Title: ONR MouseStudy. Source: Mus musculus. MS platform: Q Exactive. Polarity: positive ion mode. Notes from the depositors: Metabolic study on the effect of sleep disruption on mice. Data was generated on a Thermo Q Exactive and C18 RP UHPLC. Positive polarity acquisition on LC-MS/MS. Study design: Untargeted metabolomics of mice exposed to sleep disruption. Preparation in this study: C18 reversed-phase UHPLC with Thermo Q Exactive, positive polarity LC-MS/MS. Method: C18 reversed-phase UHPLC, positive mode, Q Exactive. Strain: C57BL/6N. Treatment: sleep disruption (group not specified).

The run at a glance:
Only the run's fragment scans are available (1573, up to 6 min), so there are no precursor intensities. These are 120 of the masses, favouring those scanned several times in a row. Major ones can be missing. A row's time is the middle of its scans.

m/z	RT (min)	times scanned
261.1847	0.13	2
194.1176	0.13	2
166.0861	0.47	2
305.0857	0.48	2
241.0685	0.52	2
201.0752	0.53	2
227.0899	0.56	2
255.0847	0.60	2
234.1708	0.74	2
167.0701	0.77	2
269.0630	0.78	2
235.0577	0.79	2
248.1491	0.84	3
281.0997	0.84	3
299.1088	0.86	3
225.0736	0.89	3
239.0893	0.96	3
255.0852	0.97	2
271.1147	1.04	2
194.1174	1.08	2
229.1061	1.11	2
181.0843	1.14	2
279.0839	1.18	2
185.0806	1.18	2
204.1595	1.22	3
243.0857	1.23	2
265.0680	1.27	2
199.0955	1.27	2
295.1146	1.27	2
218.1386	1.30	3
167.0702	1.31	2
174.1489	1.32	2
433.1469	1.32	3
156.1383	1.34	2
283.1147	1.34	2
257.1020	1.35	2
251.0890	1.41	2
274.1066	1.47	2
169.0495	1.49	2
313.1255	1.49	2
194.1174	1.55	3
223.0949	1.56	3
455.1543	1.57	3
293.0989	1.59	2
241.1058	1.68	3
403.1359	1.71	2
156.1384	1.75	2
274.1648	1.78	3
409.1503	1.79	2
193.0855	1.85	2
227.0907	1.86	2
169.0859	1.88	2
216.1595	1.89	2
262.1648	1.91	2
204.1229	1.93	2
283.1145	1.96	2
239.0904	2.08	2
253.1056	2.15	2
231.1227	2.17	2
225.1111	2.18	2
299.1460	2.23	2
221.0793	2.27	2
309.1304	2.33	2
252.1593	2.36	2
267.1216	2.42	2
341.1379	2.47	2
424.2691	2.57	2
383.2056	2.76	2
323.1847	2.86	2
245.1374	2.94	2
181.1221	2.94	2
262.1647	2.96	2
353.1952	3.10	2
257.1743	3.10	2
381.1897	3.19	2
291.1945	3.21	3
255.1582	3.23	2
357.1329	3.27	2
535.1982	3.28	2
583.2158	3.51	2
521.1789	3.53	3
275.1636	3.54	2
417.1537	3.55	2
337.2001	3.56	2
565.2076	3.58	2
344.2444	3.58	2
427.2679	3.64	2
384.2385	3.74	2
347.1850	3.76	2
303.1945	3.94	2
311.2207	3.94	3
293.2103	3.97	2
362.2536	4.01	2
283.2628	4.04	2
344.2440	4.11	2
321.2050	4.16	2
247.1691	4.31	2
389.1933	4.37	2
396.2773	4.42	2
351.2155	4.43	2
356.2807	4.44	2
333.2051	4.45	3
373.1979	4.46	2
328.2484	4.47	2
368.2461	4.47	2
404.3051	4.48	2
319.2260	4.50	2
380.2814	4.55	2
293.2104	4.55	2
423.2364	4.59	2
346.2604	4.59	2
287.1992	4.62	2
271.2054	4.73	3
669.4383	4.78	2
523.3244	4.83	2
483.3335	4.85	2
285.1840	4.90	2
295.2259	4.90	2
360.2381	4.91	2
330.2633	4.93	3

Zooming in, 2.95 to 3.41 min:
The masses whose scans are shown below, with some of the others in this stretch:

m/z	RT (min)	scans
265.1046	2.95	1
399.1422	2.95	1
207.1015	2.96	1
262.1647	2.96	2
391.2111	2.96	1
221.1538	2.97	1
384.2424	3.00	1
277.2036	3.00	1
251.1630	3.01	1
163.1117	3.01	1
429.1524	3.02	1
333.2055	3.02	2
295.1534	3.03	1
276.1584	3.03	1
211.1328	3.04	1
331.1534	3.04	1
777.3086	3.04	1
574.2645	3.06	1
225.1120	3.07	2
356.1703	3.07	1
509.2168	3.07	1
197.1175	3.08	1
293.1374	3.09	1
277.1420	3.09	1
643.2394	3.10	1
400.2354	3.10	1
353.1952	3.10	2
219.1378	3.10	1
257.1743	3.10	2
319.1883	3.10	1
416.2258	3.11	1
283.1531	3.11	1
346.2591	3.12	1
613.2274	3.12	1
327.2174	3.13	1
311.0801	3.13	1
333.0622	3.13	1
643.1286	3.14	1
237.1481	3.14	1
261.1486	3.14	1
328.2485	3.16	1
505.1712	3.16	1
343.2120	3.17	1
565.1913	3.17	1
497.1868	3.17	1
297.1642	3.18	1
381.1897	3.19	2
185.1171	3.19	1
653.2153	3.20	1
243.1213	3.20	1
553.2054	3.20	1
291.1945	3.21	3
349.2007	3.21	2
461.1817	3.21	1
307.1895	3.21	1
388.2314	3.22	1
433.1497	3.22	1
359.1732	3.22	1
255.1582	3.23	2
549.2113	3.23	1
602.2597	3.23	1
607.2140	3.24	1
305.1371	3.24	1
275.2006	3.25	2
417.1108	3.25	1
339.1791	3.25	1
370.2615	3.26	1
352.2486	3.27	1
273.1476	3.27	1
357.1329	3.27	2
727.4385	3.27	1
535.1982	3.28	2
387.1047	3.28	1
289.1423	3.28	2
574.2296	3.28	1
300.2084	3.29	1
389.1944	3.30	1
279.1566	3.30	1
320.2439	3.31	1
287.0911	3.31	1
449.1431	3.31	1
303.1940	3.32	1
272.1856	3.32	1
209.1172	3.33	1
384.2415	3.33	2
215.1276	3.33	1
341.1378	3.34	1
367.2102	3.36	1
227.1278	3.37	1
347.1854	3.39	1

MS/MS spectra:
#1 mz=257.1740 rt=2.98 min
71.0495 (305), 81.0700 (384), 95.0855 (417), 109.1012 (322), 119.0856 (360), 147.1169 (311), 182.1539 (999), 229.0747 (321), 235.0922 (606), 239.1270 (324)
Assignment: Ion formula C14H25O4+; adduct and structure open. This ion alone may not settle the call. Estimated probability 0.96.
Peak formulas, by exact mass:
71.0495 = C4H7O+
81.0700 = C6H9+
95.0855 = C7H11+
109.1012 = C8H13+
119.0856 = C9H11+
147.1169 = C11H15+

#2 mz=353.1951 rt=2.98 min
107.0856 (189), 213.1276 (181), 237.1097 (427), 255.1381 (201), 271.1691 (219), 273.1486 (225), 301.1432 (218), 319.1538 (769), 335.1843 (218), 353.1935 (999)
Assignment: C19H29O6+; most likely C19H28O6 as [M+H]+. No structure assigned. Estimated probability 0.71.
Peak formulas, by exact mass:
107.0856 = C8H11+
255.1381 = C17H19O2+
271.1691 = C18H23O2+
273.1486 = C17H21O3+
301.1432 = C18H21O4+
319.1538 = C18H23O5+
335.1843 = C19H27O5+
353.1935 = C19H29O6+ precursor

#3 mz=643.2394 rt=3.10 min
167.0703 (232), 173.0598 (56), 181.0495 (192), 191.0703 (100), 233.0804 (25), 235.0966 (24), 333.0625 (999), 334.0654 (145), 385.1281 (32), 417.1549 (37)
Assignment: Best ion formula, uncertain: C33H39O13+. This scan alone may not settle the call. Estimated probability 0.83.
Peak formulas, by exact mass:
167.0703 = C9H11O3+
173.0598 = C11H9O2+
181.0495 = C9H9O4+
191.0703 = C11H11O3+
333.0625 = C16H13O8+

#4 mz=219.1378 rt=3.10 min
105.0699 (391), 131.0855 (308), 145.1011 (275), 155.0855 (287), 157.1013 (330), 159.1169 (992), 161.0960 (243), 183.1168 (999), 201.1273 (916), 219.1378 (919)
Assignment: Ion formula C14H19O2+; adduct and structure open. Estimated probability 1.00.
Peak formulas, by exact mass:
105.0699 = C8H9+
131.0855 = C10H11+
145.1011 = C11H13+
155.0855 = C12H11+
157.1013 = C12H13+
159.1169 = C12H15+
161.0960 = C11H13O+
183.1168 = C14H15+
201.1273 = C14H17O+
219.1378 = C14H19O2+ precursor

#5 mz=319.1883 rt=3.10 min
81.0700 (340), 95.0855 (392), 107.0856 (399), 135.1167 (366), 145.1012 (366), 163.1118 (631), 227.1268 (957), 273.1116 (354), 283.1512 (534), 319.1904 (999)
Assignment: Ion formula C19H27O4+; adduct and structure open. Estimated probability 1.00.
Peak formulas, by exact mass:
81.0700 = C6H9+
95.0855 = C7H11+
107.0856 = C8H11+
135.1167 = C10H15+
145.1012 = C11H13+
163.1118 = C11H15O+
227.1268 = C12H19O4+
319.1904 = C19H27O4+ precursor

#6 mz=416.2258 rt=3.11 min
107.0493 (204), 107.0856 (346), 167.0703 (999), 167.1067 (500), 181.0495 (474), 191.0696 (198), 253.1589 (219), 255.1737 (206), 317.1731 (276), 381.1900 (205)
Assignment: Losses from the precursor: H2O + NH3 to 381.1900. Fragments with one fitting formula: 107.0856 C8H11+. Formula: undetermined. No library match.

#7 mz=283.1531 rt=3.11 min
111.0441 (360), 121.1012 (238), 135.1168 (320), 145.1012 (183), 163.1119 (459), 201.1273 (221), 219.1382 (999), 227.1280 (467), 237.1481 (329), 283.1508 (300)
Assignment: Ion formula C15H23O5+; adduct and structure open. Estimated probability 1.00.
Peak formulas, by exact mass:
111.0441 = C6H7O2+
135.1168 = C10H15+
145.1012 = C11H13+
163.1119 = C11H15O+
201.1273 = C14H17O+
219.1382 = C14H19O2+
227.1280 = C12H19O4+
237.1481 = C14H21O3+
283.1508 = C15H23O5+ precursor

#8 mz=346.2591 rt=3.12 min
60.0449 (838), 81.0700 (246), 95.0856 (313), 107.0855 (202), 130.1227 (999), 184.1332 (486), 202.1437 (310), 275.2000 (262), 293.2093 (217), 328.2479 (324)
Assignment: C18H36NO5+; most likely C18H35NO5 as [M+H]+. No structure assigned. Estimated probability 0.81.
Peak formulas, by exact mass:
60.0449 = C2H6NO+
81.0700 = C6H9+
95.0856 = C7H11+
107.0855 = C8H11+
130.1227 = C7H16NO+
184.1332 = C10H18NO2+
202.1437 = C10H20NO3+
275.2000 = C18H27O2+
293.2093 = C18H29O3+
328.2479 = C18H34NO4+

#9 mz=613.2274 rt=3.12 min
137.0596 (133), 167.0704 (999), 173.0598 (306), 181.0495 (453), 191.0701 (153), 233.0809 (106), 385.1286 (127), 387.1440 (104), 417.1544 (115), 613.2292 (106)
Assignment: Best ion formula, uncertain: C32H37O12+. Estimated probability 0.82. Likely class: Furanoid lignans.
Peak formulas, by exact mass:
137.0596 = C8H9O2+
167.0704 = C9H11O3+
173.0598 = C11H9O2+
181.0495 = C9H9O4+
191.0701 = C11H11O3+
233.0809 = C13H13O4+
385.1286 = C21H21O7+
387.1440 = C21H23O7+
417.1544 = C22H25O8+
613.2292 = C32H37O12+ precursor

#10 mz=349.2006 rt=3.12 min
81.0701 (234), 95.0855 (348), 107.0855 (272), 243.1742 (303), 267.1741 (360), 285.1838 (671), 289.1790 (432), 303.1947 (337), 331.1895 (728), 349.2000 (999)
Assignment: Ion formula C20H29O5+; adduct and structure open. Estimated probability 1.00.
Peak formulas, by exact mass:
81.0701 = C6H9+
95.0855 = C7H11+
107.0855 = C8H11+
243.1742 = C17H23O+
267.1741 = C19H23O+
285.1838 = C19H25O2+
289.1790 = C18H25O3+
303.1947 = C19H27O3+
331.1895 = C20H27O4+
349.2000 = C20H29O5+ precursor

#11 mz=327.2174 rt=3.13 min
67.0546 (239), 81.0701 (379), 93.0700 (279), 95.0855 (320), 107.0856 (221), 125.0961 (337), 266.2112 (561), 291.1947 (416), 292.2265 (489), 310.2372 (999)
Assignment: C18H31O5+; most likely C18H30O5 as [M+H]+. No structure assigned. This scan alone may not settle the call. Estimated probability 0.72.
Peak formulas, by exact mass:
67.0546 = C5H7+
81.0701 = C6H9+
93.0700 = C7H9+
95.0855 = C7H11+
107.0856 = C8H11+
125.0961 = C8H13O+
291.1947 = C18H27O3+

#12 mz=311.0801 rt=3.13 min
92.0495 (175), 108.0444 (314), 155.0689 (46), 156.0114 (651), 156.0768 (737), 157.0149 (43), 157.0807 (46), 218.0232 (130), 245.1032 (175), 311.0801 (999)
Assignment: Sulfadimethoxine, C12H14N4O4S, [M+H]+, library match (level 2). SMILES O(C)c1cc(NS(=O)(=O)c2ccc(N)cc2)nc(OC)n1 Alternative with the same formula: Sulfadoxine (COc1ncnc(NS(=O)(=O)c2ccc(N)cc2)c1OC). Belongs to Benzene and substituted derivatives.
Peak formulas, by exact mass:
92.0495 = C6H6N+
108.0444 = C6H6NO+
156.0114 = C6H6NO2S+
156.0768 = C6H10N3O2+
218.0232 = C6H8N3O4S+
245.1032 = C12H13N4O2+
311.0801 = C12H15N4O4S+ precursor

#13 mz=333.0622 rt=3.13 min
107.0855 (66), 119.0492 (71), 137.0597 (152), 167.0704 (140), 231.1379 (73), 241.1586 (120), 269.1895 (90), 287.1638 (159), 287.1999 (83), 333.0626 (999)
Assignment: Elutes with scan 12, and the two masses fit one molecule, C12H14N4O4S, as [M+H]+ there and [M+Na]+ here. So this ion is probably C12H14N4NaO4S+.

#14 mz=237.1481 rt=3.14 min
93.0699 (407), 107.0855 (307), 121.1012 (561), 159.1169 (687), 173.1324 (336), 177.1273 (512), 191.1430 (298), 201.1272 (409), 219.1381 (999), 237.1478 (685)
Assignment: Ion formula C14H21O3+; adduct and structure open. Estimated probability 1.00.
Peak formulas, by exact mass:
93.0699 = C7H9+
107.0855 = C8H11+
159.1169 = C12H15+
173.1324 = C13H17+
177.1273 = C12H17O+
191.1430 = C13H19O+
201.1272 = C14H17O+
219.1381 = C14H19O2+
237.1478 = C14H21O3+ precursor

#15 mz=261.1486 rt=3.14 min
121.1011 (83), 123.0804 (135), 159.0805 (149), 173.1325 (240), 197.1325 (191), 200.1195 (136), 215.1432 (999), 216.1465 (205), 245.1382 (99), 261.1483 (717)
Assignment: Ion formula C16H21O3+; adduct and structure open. Estimated probability 1.00.
Peak formulas, by exact mass:
123.0804 = C8H11O+
159.0805 = C11H11O+
173.1325 = C13H17+
197.1325 = C15H17+
215.1432 = C15H19O+
261.1483 = C16H21O3+ precursor

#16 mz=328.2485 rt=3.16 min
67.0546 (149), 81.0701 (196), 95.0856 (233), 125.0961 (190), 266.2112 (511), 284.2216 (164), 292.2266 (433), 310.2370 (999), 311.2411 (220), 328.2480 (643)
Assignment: Comes out with scan 8, and the two masses fit one molecule, C18H35NO5, as [M+H]+ there and [M+H-H2O]+ here. So this ion is probably C18H34NO4+.
Peak formulas, by exact mass:
67.0546 = C5H7+
81.0701 = C6H9+
95.0856 = C7H11+
125.0961 = C8H13O+
266.2112 = C16H28NO2+
284.2216 = C16H30NO3+
292.2266 = C18H30NO2+
310.2370 = C18H32NO3+
328.2480 = C18H34NO4+ precursor

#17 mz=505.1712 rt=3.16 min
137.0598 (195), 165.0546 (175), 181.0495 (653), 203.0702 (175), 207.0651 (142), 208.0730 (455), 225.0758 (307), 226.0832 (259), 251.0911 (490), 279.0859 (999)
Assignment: Best ion formula, uncertain: C25H29O11+. Estimated probability 0.82.
Peak formulas, by exact mass:
137.0598 = C8H9O2+
165.0546 = C9H9O3+
181.0495 = C9H9O4+
203.0702 = C12H11O3+
207.0651 = C11H11O4+
225.0758 = C11H13O5+
251.0911 = C13H15O5+
279.0859 = C14H15O6+

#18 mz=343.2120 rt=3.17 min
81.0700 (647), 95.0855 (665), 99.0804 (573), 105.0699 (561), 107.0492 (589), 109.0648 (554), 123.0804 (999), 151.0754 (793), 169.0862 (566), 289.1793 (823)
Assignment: C18H31O6+; most likely C18H30O6 as [M+H]+. No structure assigned. Estimated probability 0.80.
Peak formulas, by exact mass:
81.0700 = C6H9+
95.0855 = C7H11+
99.0804 = C6H11O+
105.0699 = C8H9+
107.0492 = C7H7O+
109.0648 = C7H9O+
123.0804 = C8H11O+
151.0754 = C9H11O2+
169.0862 = C9H13O3+
289.1793 = C18H25O3+

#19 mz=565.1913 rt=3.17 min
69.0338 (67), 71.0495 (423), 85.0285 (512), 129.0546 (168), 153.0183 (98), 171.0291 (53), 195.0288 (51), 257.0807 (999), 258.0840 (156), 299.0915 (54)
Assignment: Tentatively CC1OC(OCC2OC(Oc3cc(O)c4c(c3)OC(c3ccccc3)CC4=O)C(O)C(O)C2O)C(O)C(O)C1O or a related isomer (C27H32O13, [M+H]+). Estimated probability 0.53. Likely class: Flavonoids.
Peak formulas, by exact mass:
69.0338 = C4H5O+
71.0495 = C4H7O+
85.0285 = C4H5O2+
129.0546 = C6H9O3+
153.0183 = C7H5O4+
171.0291 = C7H7O5+
195.0288 = C9H7O5+
257.0807 = C15H13O4+
299.0915 = C17H15O5+
Candidates for C27H32O13 [M+H]+, with the chance of each:
CC1OC(OCC2OC(Oc3cc(O)c4c(c3)OC(c3ccccc3)CC4=O)C(O)C(O)C2O)C(O)C(O)C1O (0.33)
Pinocembrin 7-rhamnosylglucoside, CC1OC(OC2C(Oc3cc(O)c4c(c3)OC(c3ccccc3)CC4=O)OC(CO)C(O)C2O)C(O)C(O)C1O (0.11)
none of these (0.56)

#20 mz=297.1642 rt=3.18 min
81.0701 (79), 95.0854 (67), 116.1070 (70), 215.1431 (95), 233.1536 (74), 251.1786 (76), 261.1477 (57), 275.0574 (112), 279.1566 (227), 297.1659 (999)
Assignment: Best ion formula, uncertain: C14H26NaO5+. This scan alone may not settle the call. Estimated probability 0.65.
Peak formulas, by exact mass:
81.0701 = C6H9+
95.0854 = C7H11+
279.1566 = C14H24NaO4+
297.1659 = C14H26NaO5+ precursor
Candidates for C14H26O5 [M+Na]+, with the chance of each:
7-hydroxytetradecanedioic acid, O=C(O)CCCCCCC(O)CCCCCC(=O)O (0.12)
3-hydroxytetradecanedioic acid, O=C(O)CCCCCCCCCCC(O)CC(=O)O (0.03)
5-hydroxytetradecanedioic acid, O=C(O)CCCCCCCCC(O)CCCC(=O)O (0.03)
none of these (0.82)

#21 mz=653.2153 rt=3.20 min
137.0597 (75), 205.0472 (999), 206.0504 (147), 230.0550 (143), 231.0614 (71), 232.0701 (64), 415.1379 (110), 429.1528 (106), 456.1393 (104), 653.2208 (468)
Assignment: C32H38NaO13+; most likely C32H38O13 as [M+Na]+. No structure assigned. Estimated probability 0.97. Likely class: Furanoid lignans.
Peak formulas, by exact mass:
137.0597 = C8H9O2+
205.0472 = C9H10NaO4+
231.0614 = C11H12NaO4+
653.2208 = C32H38NaO13+ precursor

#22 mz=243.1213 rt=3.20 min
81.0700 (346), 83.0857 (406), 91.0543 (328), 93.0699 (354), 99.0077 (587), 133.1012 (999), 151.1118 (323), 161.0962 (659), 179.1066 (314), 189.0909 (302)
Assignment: A weak lead: FA 12:3;O3, C12H18O5, [M+H]+. Estimated probability 0.56.
Peak formulas, by exact mass:
81.0700 = C6H9+
83.0857 = C6H11+
91.0543 = C7H7+
93.0699 = C7H9+
99.0077 = C4H3O3+
151.1118 = C10H15O+
161.0962 = C11H13O+
179.1066 = C11H15O2+
189.0909 = C12H13O2+

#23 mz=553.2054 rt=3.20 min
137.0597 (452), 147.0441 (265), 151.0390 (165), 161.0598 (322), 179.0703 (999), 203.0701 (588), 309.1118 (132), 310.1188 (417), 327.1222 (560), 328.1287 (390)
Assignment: Best ion formula, uncertain: C30H33O10+. Estimated probability 0.77.
Peak formulas, by exact mass:
137.0597 = C8H9O2+
147.0441 = C9H7O2+
151.0390 = C8H7O3+
161.0598 = C10H9O2+
179.0703 = C10H11O3+
203.0701 = C12H11O3+
309.1118 = C19H17O4+
327.1222 = C19H19O5+

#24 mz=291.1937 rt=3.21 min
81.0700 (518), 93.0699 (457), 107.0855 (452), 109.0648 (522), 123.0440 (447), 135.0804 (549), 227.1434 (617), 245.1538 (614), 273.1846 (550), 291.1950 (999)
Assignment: Appears at about the same time as scan 11, and together they fit one molecule, C18H30O5, as [M+H]+ there and [M+H-2H2O]+ here. So this ion is probably C18H27O3+.
Peak formulas, by exact mass:
81.0700 = C6H9+
93.0699 = C7H9+
107.0855 = C8H11+
109.0648 = C7H9O+
123.0440 = C7H7O2+
135.0804 = C9H11O+
227.1434 = C16H19O+
245.1538 = C16H21O2+
273.1846 = C18H25O2+
291.1950 = C18H27O3+ precursor

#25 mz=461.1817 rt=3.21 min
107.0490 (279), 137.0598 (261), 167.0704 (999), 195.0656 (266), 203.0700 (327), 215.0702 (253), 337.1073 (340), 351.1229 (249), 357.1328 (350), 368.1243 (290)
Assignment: Best ion formula, uncertain: C24H29O9+. This scan alone may not settle the call. Estimated probability 0.71.
Peak formulas, by exact mass:
107.0490 = C7H7O+
137.0598 = C8H9O2+
167.0704 = C9H11O3+
195.0656 = C10H11O4+
203.0700 = C12H11O3+
215.0702 = C13H11O3+
351.1229 = C21H19O5+
357.1328 = C20H21O6+

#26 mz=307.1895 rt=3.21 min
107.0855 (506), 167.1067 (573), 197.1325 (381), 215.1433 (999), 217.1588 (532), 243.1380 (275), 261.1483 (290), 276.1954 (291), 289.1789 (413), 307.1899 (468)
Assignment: Ion formula C18H27O4+; adduct and structure open. Estimated probability 1.00.
Peak formulas, by exact mass:
107.0855 = C8H11+
167.1067 = C10H15O2+
197.1325 = C15H17+
215.1433 = C15H19O+
217.1588 = C15H21O+
243.1380 = C16H19O2+
261.1483 = C16H21O3+
289.1789 = C18H25O3+
307.1899 = C18H27O4+ precursor

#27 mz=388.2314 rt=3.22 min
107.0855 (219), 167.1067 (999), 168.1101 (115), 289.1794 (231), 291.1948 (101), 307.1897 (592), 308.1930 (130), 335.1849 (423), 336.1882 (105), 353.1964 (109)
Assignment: C19H34NO7+; most likely C19H30O7 as [M+NH4]+. No structure assigned. Estimated probability 0.97.
Peak formulas, by exact mass:
107.0855 = C8H11+
167.1067 = C10H15O2+
289.1794 = C18H25O3+
291.1948 = C18H27O3+
307.1897 = C18H27O4+
335.1849 = C19H27O5+
353.1964 = C19H29O6+

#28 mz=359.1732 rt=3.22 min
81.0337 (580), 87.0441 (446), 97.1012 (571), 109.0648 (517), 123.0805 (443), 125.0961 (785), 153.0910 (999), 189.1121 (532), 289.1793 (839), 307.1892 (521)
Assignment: Fragments with one fitting formula: 97.1012 C7H13+, 87.0441 C4H7O2+. Formula: undetermined. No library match.

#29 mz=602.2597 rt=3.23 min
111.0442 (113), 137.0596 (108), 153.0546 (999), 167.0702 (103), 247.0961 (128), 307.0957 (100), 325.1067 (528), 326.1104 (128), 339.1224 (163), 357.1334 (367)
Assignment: C31H40NO11+; most likely C31H36O11 as [M+NH4]+. No structure assigned. Estimated probability 0.99.
Peak formulas, by exact mass:
111.0442 = C6H7O2+
137.0596 = C8H9O2+
153.0546 = C8H9O3+
167.0702 = C9H11O3+
247.0961 = C14H15O4+
307.0957 = C19H15O4+
325.1067 = C19H17O5+
339.1224 = C20H19O5+
357.1334 = C20H21O6+
Candidates for C31H36O11 [M+NH4]+, with the chance of each:
buddlenol B, COc1cc(C(O)C(CO)Oc2c(OC)cc(C3Oc4c(OC)cc(C=CCO)cc4C3CO)cc2OC)ccc1O (0.19)
COC1=CC2(C=C(OC)C1=O)C(CO)C(c1ccc(O)c(OC)c1)OC2C(CO)Oc1ccc(C=CCO)cc1OC (0.04)
Hedyotol C, COc1cc(C(O)C(CO)Oc2c(OC)cc(C3OCC4C(c5ccc(O)c(OC)c5)OCC34)cc2OC)ccc1O (0.04)
none of these (0.73)

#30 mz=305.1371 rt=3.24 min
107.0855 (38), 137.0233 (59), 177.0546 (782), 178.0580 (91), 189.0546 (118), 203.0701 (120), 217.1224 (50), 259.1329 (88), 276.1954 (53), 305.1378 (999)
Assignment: C17H21O5+; most likely C17H20O5 as [M+H]+. No structure assigned. Estimated probability 0.97. Likely class: Prenol lipids.
Peak formulas, by exact mass:
107.0855 = C8H11+
137.0233 = C7H5O3+
177.0546 = C10H9O3+
189.0546 = C11H9O3+
203.0701 = C12H11O3+
217.1224 = C14H17O2+
259.1329 = C16H19O3+
305.1378 = C17H21O5+ precursor
Candidates for C17H20O5 [M+H]+, with the chance of each:
CC1(C(=O)O)CCCC2(C)c3cc(O)c(O)cc3C(=O)CC12 (in silico) (0.09)
CC1(C(=O)O)CCCC2(C)c3ccc(O)c(O)c3C(=O)CC12 (in silico) (0.06)
none of these (0.85)

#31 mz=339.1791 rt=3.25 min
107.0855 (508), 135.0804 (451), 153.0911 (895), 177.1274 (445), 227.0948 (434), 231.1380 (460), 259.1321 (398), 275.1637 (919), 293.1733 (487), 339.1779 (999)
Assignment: C18H27O6+; most likely C18H26O6 as [M+H]+. No structure assigned. Estimated probability 0.84.
Peak formulas, by exact mass:
107.0855 = C8H11+
135.0804 = C9H11O+
153.0911 = C9H13O2+
177.1274 = C12H17O+
231.1380 = C15H19O2+
259.1321 = C16H19O3+
275.1637 = C17H23O3+
293.1733 = C17H25O4+
339.1779 = C18H27O6+ precursor

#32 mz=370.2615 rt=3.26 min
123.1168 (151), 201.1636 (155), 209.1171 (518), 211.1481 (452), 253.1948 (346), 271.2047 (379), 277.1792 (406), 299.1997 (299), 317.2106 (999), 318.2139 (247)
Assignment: C20H36NO5+; most likely C20H32O5 as [M+NH4]+. No structure assigned. Estimated probability 0.99.
Peak formulas, by exact mass:
123.1168 = C9H15+
201.1636 = C15H21+
209.1171 = C12H17O3+
253.1948 = C19H25+
271.2047 = C19H27O+
277.1792 = C17H25O3+
299.1997 = C20H27O2+
317.2106 = C20H29O3+

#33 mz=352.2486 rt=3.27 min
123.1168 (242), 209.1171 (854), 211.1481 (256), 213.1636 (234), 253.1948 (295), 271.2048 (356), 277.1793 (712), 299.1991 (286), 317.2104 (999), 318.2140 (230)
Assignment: C20H34NO4+; most likely C20H30O4 as [M+NH4]+. No structure assigned. Estimated probability 0.97.
Peak formulas, by exact mass:
123.1168 = C9H15+
209.1171 = C12H17O3+
253.1948 = C19H25+
271.2048 = C19H27O+
277.1793 = C17H25O3+
299.1991 = C20H27O2+
317.2104 = C20H29O3+

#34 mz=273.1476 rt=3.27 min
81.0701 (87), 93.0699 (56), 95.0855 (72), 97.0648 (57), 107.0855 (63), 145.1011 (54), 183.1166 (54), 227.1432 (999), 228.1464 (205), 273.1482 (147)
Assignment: Ion formula C17H21O3+; adduct and structure open. Estimated probability 1.00.
Peak formulas, by exact mass:
81.0701 = C6H9+
93.0699 = C7H9+
95.0855 = C7H11+
97.0648 = C6H9O+
107.0855 = C8H11+
145.1011 = C11H13+
183.1166 = C14H15+
227.1432 = C16H19O+
273.1482 = C17H21O3+ precursor

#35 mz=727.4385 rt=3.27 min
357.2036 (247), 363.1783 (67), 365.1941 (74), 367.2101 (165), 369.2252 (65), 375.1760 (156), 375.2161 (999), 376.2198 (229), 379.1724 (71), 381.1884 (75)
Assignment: Best ion formula, uncertain: C40H64NaO10+. Estimated probability 0.72.

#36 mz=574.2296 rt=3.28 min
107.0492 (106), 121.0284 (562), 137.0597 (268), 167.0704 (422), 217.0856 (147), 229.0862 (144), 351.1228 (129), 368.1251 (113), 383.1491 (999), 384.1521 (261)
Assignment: C29H36NO11+; most likely C29H32O11 as [M+NH4]+. No structure assigned. Estimated probability 0.98.
Peak formulas, by exact mass:
107.0492 = C7H7O+
121.0284 = C7H5O2+
137.0597 = C8H9O2+
167.0704 = C9H11O3+
217.0856 = C13H13O3+
229.0862 = C14H13O3+
351.1228 = C21H19O5+
383.1491 = C22H23O6+
Candidates for C29H32O11 [M+NH4]+, with the chance of each:
SP(8-8)S, COc1cc(C(O)C2COC(c3cc(OC)c(O)c(OC)c3)C2COC(=O)c2ccc(O)cc2)cc(OC)c1O (0.25)
none of these (0.75)

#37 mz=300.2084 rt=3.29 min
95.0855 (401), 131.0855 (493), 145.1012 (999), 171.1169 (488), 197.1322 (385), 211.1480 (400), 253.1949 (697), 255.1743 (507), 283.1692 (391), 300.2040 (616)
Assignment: Fragments with one fitting formula: 171.1169 C13H15+, 145.1012 C11H13+, 131.0855 C10H11+, 95.0855 C7H11+. Candidate ion formulas, none certain: C16H31NO2P+, score 0.50. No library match.

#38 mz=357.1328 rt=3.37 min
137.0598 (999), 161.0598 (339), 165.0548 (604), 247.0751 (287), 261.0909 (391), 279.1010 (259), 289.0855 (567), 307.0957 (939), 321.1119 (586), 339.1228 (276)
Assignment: Ion formula C20H21O6+; adduct and structure open. Estimated probability 1.00.
Peak formulas, by exact mass:
137.0598 = C8H9O2+
161.0598 = C10H9O2+
165.0548 = C9H9O3+
247.0751 = C17H11O2+
261.0909 = C18H13O2+
279.1010 = C18H15O3+
289.0855 = C19H13O3+
307.0957 = C19H15O4+
321.1119 = C20H17O4+
339.1228 = C20H19O5+

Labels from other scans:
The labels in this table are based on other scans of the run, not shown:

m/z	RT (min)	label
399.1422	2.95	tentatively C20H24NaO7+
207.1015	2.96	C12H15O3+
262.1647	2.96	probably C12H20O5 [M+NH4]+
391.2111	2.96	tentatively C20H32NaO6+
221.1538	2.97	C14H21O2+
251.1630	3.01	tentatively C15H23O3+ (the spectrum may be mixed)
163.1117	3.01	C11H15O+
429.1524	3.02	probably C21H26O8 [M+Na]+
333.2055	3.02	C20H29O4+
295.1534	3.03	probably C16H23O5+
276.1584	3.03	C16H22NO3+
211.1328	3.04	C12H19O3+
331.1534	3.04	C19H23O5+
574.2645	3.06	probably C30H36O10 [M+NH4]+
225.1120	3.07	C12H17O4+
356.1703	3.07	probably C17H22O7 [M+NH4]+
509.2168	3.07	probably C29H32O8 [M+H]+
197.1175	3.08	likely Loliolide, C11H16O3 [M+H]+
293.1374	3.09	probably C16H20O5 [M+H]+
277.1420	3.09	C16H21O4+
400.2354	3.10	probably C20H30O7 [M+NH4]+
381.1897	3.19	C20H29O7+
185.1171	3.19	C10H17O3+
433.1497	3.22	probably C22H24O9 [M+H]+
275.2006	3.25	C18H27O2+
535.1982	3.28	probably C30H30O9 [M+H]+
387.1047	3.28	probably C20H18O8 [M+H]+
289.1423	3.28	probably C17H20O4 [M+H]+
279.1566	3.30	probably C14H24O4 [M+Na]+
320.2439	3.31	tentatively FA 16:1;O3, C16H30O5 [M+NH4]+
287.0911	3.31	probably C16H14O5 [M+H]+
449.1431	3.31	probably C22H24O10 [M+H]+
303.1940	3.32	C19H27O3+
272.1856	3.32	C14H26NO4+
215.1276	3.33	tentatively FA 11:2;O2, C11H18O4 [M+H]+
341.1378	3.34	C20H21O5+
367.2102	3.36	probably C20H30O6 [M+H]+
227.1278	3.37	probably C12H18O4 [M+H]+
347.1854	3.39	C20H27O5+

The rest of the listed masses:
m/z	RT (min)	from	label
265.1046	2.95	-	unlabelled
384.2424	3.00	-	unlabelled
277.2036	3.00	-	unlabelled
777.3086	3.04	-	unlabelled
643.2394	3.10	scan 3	tentatively C33H39O13+
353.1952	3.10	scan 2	probably C19H28O6 [M+H]+
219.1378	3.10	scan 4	C14H19O2+
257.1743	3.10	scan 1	probably C14H25O4+
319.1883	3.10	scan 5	C19H27O4+
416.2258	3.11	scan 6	unlabelled
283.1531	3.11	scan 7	C15H23O5+
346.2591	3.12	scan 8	probably C18H35NO5 [M+H]+
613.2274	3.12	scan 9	tentatively C32H37O12+
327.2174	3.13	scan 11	probably C18H30O5 [M+H]+
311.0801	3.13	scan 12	putatively Sulfadimethoxine or an isomer, C12H14N4O4S [M+H]+, often an added standard
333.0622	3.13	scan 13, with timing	probably [M+Na]+ of the molecule that gives 311.0801 (putatively Sulfadimethoxine or an isomer), often an added standard
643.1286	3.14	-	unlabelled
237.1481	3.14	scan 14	C14H21O3+
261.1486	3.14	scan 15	C16H21O3+
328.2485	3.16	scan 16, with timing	probably [M+H-H2O]+ of the molecule that gives 346.2591 (C18H35NO5)
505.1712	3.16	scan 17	tentatively C25H29O11+
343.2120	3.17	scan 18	probably C18H30O6 [M+H]+
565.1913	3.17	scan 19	tentatively CC1OC(OCC2OC(Oc3cc(O)c4c(c3)OC(c3ccccc3)CC4=O)C(O)C(O)C2O)C(O)C(O)C1O or an isomer, C27H32O13 [M+H]+
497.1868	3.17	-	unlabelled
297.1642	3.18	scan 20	tentatively C14H26NaO5+
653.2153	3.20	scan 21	probably C32H38O13 [M+Na]+
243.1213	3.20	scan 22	tentatively FA 12:3;O3, C12H18O5 [M+H]+
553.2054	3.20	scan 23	tentatively C30H33O10+
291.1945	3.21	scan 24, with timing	probably [M+H-2H2O]+ of the molecule that gives 327.2174 (C18H30O5)
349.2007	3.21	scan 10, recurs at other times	C20H29O5+ (perhaps background, or a peak's tail)
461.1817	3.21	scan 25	tentatively C24H29O9+
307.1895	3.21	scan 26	C18H27O4+
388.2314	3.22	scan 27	probably C19H30O7 [M+NH4]+
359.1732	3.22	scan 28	unlabelled
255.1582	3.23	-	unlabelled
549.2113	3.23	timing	probably [M+H-2H2O]+ of the molecule that gives 602.2597 (C31H36O11)
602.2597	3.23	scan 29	probably C31H36O11 [M+NH4]+
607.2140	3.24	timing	probably [M+Na]+ of the molecule that gives 602.2597 (C31H36O11)
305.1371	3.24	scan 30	probably C17H20O5 [M+H]+
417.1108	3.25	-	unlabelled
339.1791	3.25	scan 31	probably C18H26O6 [M+H]+
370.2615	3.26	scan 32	probably C20H32O5 [M+NH4]+
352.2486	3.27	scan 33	probably C20H30O4 [M+NH4]+
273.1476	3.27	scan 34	C17H21O3+
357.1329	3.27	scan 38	C20H21O6+
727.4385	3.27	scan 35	tentatively C40H64NaO10+
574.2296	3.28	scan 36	probably C29H32O11 [M+NH4]+
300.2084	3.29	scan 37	unlabelled
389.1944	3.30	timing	probably [M+Na]+ of the molecule that gives 367.2102 (C20H30O6)
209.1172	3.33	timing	probably [M+H-H2O]+ of the molecule that gives 227.1278 (C12H18O4)
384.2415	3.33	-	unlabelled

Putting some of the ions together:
- At 3.12 min, 2 masses probably come from one molecule, C18H35NO5: 346.2591 [M+H]+ and 328.2485 [M+H-H2O]+.
- At 3.13 min, 2 masses probably come from one molecule, C18H30O5: 327.2174 [M+H]+ and 291.1945 [M+H-2H2O]+.
- At 3.13 min, 2 masses probably come from one molecule, putatively Sulfadimethoxine or an isomer (C12H14N4O4S), often an added standard: 311.0801 [M+H]+ and 333.0622 [M+Na]+.
- At 3.23 min, 3 masses probably come from one molecule, C31H36O11: 602.2597 [M+NH4]+, 607.2140 [M+Na]+ and 549.2113 [M+H-2H2O]+.
- At 3.36 min, 2 masses probably come from one molecule, C20H30O6: 367.2102 [M+H]+ and 389.1944 [M+Na]+.
- At 3.37 min, 2 masses probably come from one molecule, C12H18O4: 227.1278 [M+H]+ and 209.1172 [M+H-H2O]+.